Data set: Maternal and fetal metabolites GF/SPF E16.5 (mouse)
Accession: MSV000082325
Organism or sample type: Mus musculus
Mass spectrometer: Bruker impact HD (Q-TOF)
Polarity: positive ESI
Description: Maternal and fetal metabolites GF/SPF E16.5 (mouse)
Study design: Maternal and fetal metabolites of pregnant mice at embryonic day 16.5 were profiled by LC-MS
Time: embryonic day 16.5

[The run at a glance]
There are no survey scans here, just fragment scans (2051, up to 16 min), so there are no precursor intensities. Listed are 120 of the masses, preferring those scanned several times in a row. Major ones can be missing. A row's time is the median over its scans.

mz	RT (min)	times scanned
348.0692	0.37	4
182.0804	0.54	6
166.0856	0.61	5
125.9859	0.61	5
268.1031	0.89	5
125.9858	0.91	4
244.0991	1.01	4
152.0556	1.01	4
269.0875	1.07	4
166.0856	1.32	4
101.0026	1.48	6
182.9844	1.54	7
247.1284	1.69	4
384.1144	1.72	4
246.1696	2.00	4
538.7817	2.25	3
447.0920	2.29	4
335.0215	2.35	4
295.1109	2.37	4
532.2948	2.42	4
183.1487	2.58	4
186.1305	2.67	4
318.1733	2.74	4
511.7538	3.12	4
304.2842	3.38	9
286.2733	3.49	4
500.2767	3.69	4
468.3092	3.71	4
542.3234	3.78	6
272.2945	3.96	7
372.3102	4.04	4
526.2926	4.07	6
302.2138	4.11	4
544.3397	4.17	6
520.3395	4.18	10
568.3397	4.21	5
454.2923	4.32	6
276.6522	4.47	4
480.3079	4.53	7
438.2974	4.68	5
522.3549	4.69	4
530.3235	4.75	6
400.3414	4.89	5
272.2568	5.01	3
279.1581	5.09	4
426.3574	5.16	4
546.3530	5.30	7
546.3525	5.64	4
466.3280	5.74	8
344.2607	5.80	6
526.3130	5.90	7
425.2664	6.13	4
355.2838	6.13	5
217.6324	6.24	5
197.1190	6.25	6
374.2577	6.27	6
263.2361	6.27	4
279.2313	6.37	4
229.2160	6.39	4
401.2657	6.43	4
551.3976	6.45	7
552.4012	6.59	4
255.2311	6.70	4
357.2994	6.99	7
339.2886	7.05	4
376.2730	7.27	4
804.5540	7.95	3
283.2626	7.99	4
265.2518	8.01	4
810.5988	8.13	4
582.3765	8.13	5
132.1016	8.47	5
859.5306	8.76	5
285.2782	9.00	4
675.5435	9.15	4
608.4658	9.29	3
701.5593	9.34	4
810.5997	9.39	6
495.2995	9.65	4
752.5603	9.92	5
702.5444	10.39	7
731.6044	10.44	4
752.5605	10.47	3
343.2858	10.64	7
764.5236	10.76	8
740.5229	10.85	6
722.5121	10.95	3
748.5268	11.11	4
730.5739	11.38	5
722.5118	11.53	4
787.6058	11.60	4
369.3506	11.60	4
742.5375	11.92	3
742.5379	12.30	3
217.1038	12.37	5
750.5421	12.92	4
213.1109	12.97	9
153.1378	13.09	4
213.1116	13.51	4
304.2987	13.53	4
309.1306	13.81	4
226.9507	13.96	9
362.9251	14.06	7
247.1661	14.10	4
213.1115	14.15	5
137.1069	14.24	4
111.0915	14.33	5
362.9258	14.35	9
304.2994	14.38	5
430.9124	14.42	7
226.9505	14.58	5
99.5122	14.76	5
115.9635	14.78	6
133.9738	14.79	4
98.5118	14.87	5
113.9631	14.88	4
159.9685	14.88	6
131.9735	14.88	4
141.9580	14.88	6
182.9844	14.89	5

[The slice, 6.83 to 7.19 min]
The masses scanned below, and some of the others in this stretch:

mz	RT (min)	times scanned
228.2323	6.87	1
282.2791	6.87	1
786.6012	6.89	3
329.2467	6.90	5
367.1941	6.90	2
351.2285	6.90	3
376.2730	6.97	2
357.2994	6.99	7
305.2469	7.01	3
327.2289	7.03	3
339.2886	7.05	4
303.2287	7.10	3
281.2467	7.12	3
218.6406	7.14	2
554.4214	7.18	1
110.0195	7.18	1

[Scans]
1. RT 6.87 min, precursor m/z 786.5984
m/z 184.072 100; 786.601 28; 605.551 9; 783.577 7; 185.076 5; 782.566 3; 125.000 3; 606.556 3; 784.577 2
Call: [M+H]+ of PC 36:2, C44H84NO8P (rule-based lipid annotation).
Annotated peaks:
- 184.072 = C5H15NO4P+
- 786.601 = precursor

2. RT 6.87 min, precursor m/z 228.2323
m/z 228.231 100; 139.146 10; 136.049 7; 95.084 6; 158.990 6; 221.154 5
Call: The ion is C14H30NO+.

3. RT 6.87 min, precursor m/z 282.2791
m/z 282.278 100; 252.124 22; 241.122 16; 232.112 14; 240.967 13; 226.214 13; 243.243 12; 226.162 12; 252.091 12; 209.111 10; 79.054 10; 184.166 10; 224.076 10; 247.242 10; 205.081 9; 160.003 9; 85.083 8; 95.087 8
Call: Best ion formula, uncertain: C18H36NO+.

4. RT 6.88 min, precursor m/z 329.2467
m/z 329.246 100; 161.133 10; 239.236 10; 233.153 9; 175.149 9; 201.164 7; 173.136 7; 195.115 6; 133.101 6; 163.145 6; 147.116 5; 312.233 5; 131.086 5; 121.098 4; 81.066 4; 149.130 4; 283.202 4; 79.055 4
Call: The ion is C22H33O2+.

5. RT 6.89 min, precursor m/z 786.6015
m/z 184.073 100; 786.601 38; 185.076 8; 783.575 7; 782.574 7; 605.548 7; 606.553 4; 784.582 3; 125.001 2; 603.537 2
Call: Lipid: PC 36:2 (C44H84NO8P, [M+H]+). Only the total of carbons and double bonds is known.
Annotated peaks:
- 184.073 = C5H15NO4P+
- 605.548 = C39H73O4+
- 786.601 = precursor

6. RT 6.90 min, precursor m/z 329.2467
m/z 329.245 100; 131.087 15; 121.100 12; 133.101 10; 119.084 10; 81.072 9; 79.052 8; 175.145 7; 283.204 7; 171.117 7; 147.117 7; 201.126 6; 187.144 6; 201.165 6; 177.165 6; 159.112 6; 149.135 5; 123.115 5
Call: The ion is C22H33O2+.

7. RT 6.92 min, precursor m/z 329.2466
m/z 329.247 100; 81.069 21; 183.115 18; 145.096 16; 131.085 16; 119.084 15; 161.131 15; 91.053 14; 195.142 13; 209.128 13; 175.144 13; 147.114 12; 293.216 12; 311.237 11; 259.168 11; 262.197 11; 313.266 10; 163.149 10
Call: The ion is C22H33O2+.

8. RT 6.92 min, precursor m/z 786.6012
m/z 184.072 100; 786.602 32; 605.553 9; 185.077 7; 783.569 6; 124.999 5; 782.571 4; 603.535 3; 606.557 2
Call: Level 3: PC 36:2 | C44H84NO8P | [M+H]+.
Annotated peaks:
- 124.999 = C2H6O4P+
- 184.072 = C5H15NO4P+
- 786.602 = precursor

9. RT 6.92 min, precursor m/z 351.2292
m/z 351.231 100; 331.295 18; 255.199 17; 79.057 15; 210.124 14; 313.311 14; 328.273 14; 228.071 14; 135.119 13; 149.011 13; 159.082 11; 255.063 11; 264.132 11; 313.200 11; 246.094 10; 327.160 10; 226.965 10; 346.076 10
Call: The ion is C22H32NaO2+. Another ion of the same compound would help confirm this. Much of the strong signal is not assigned to this ion.

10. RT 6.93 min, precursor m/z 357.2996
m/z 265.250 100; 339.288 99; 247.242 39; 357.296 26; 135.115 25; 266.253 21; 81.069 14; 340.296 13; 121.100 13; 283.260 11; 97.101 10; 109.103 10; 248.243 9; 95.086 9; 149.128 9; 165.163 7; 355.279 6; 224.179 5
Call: [M+H]+ of C21H40O4. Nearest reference: MG 18:1; the fit is partial.
Annotated peaks:
- 81.069 = C6H9+
- 95.086 = C7H11+
- 97.101 = C7H13+
- 121.100 = C9H13+
- 135.115 = C10H15+
- 165.163 = C12H21+
- 247.242 = C18H31+
- 265.250 = C18H33O+ (C3H8O3 lost)
- 283.260 = C18H35O2+ (C3H6O2 lost)
- 339.288 = C21H39O3+ (H2O lost)
- 357.296 = precursor

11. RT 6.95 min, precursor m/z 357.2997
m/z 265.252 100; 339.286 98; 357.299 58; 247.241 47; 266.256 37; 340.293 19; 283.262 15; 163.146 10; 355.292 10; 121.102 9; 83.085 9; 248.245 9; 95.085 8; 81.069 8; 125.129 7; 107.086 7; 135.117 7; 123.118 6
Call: C21H40O4, [M+H]+: MG 18:1 or an isomer (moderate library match).
Annotated peaks:
- 81.069 = C6H9+
- 83.085 = C6H11+
- 95.085 = C7H11+
- 107.086 = C8H11+
- 135.117 = C10H15+
- 163.146 = C12H19+
- 247.241 = C18H31+
- 265.252 = C18H33O+ (C3H8O3 lost)
- 283.262 = C18H35O2+ (C3H6O2 lost)
- 339.286 = C21H39O3+ (H2O lost)

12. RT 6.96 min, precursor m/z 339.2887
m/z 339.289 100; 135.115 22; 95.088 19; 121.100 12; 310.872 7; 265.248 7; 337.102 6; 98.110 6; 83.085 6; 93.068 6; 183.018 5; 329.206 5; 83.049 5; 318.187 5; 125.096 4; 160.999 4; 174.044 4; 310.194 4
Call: The ion is C21H39O3+.

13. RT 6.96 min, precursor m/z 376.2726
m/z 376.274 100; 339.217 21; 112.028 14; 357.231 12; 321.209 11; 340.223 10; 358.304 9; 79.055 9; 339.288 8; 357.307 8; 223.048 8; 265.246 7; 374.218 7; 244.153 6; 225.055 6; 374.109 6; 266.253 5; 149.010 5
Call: Fragments with one fitting formula: 79.055 C6H7+.

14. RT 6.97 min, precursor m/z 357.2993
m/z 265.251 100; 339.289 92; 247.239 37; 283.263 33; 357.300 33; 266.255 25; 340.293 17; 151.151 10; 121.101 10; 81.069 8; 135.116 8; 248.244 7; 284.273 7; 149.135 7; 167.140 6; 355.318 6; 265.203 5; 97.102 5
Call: Tentatively the lipid MG 18:1 (C21H40O4, [M+H]+). This scan alone may not settle the call. Confidence 0.52.
Annotated peaks:
- 81.069 = C6H9+
- 97.102 = C7H13+
- 121.101 = C9H13+
- 135.116 = C10H15+
- 265.251 = C18H33O+ (C3H8O3 lost)
- 283.263 = C18H35O2+ (C3H6O2 lost)
- 339.289 = C21H39O3+ (H2O lost)
- 357.300 = precursor

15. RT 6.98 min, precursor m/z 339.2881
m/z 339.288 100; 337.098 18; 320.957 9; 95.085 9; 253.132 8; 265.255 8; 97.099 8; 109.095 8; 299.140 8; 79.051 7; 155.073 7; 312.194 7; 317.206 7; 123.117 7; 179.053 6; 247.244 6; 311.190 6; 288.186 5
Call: The ion is C21H39O3+. This scan alone may not settle the call.

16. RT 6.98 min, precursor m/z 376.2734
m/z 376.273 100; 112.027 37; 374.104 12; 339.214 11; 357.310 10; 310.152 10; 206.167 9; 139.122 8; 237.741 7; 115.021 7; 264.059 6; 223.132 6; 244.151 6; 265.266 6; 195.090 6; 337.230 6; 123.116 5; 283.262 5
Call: Fragments with one fitting formula: 123.116 C9H15+.

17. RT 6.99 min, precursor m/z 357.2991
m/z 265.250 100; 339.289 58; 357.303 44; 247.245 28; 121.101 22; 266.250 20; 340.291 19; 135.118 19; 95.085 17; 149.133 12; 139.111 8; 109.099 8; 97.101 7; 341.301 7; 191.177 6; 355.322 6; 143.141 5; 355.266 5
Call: Tentatively the lipid MG 18:1 (C21H40O4, [M+H]+). This scan alone may not settle the call. Confidence 0.52.
Annotated peaks:
- 95.085 = C7H11+
- 97.101 = C7H13+
- 121.101 = C9H13+
- 139.111 = C9H15O+
- 149.133 = C11H17+
- 265.250 = C18H33O+ (C3H8O3 lost)
- 339.289 = C21H39O3+ (H2O lost)

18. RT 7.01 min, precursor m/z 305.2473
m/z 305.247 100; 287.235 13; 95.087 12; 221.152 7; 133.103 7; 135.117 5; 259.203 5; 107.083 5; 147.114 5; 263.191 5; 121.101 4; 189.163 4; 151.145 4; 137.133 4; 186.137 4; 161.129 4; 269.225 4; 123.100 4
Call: The ion is C20H33O2+.

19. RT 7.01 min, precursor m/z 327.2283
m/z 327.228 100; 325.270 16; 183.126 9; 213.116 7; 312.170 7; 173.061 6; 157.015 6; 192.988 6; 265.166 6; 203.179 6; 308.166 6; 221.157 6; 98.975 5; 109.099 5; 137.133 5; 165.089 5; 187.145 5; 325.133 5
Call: The ion is C20H32NaO2+. Another ion of the same compound would help confirm this.

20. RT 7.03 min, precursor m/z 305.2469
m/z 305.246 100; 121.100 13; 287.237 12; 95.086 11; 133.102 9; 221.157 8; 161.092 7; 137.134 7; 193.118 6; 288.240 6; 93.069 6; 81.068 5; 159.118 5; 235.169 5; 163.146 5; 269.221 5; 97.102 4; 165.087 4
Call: The ion is C20H33O2+.

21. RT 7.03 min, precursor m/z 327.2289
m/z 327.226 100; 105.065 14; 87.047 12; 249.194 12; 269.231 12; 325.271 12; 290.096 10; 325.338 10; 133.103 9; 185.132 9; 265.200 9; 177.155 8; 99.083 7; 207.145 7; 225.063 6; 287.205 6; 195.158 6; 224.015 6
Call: The ion is C20H32NaO2+. Another ion of the same compound would help confirm this.

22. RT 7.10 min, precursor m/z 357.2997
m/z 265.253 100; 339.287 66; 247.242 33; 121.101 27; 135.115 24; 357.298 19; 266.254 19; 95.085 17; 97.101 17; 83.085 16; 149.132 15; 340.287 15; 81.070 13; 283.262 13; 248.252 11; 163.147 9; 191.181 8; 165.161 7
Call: MG 18:1, C21H40O4, [M+H]+ (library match). Double-bond position and branching are not determined.
Annotated peaks:
- 81.070 = C6H9+
- 83.085 = C6H11+
- 95.085 = C7H11+
- 97.101 = C7H13+
- 121.101 = C9H13+
- 135.115 = C10H15+
- 149.132 = C11H17+
- 163.147 = C12H19+
- 247.242 = C18H31+
- 265.253 = C18H33O+ (C3H8O3 lost)
- 283.262 = C18H35O2+ (C3H6O2 lost)
- 339.287 = C21H39O3+ (H2O lost)
- 357.298 = precursor

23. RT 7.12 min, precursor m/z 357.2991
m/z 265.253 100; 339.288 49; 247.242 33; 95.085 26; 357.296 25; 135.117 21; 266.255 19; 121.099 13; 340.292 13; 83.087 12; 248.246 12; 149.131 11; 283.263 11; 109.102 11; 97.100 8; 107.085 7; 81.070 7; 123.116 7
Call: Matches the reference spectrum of MG 18:1: C21H40O4, ion [M+H]+.
Annotated peaks:
- 81.070 = C6H9+
- 95.085 = C7H11+
- 97.100 = C7H13+
- 107.085 = C8H11+
- 109.102 = C8H13+
- 123.116 = C9H15+
- 135.117 = C10H15+
- 149.131 = C11H17+
- 247.242 = C18H31+
- 265.253 = C18H33O+ (C3H8O3 lost)
- 283.263 = C18H35O2+ (C3H6O2 lost)
- 339.288 = C21H39O3+ (H2O lost)
- 357.296 = precursor

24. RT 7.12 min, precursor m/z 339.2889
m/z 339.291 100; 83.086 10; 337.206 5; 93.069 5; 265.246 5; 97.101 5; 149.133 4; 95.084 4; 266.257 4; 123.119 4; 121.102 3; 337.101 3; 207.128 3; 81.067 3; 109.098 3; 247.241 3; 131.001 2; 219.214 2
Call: Fragments with one fitting formula: 149.133 C11H17+, 97.101 C7H13+, 83.086 C6H11+.

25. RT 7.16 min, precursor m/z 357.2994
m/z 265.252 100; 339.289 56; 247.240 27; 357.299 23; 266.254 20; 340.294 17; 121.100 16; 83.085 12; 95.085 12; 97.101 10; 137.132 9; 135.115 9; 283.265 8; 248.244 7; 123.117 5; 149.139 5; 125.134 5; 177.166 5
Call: [M+H]+ of C21H40O4. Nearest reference: MG 18:1; the fit is partial.
Annotated peaks:
- 83.085 = C6H11+
- 95.085 = C7H11+
- 97.101 = C7H13+
- 121.100 = C9H13+
- 123.117 = C9H15+
- 137.132 = C10H17+
- 247.240 = C18H31+
- 265.252 = C18H33O+ (C3H8O3 lost)
- 339.289 = C21H39O3+ (H2O lost)
- 357.299 = precursor

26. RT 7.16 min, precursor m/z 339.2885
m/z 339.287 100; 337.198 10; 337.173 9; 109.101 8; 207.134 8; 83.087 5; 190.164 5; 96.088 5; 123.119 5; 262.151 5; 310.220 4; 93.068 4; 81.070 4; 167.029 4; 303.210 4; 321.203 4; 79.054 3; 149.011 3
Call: The ion is C21H39O3+. This scan alone may not settle the call.

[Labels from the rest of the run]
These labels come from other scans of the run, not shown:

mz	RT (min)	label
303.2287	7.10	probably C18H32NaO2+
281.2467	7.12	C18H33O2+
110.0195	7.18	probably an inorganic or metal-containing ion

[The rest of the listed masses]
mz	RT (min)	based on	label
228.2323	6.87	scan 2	probably C14H30NO+
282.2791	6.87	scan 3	tentatively C18H36NO+
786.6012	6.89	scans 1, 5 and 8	PC 36:2, C44H84NO8P [M+H]+
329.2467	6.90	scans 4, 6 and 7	probably C22H33O2+
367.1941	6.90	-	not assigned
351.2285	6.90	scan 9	probably C22H32NaO2+ (the spectrum may be mixed)
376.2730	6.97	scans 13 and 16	not assigned
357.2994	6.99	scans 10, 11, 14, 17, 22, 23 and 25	putatively MG 18:1, C21H40O4 [M+H]+
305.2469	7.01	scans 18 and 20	probably C20H33O2+
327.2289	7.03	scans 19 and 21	probably C20H32NaO2+
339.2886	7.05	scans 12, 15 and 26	probably C21H39O3+
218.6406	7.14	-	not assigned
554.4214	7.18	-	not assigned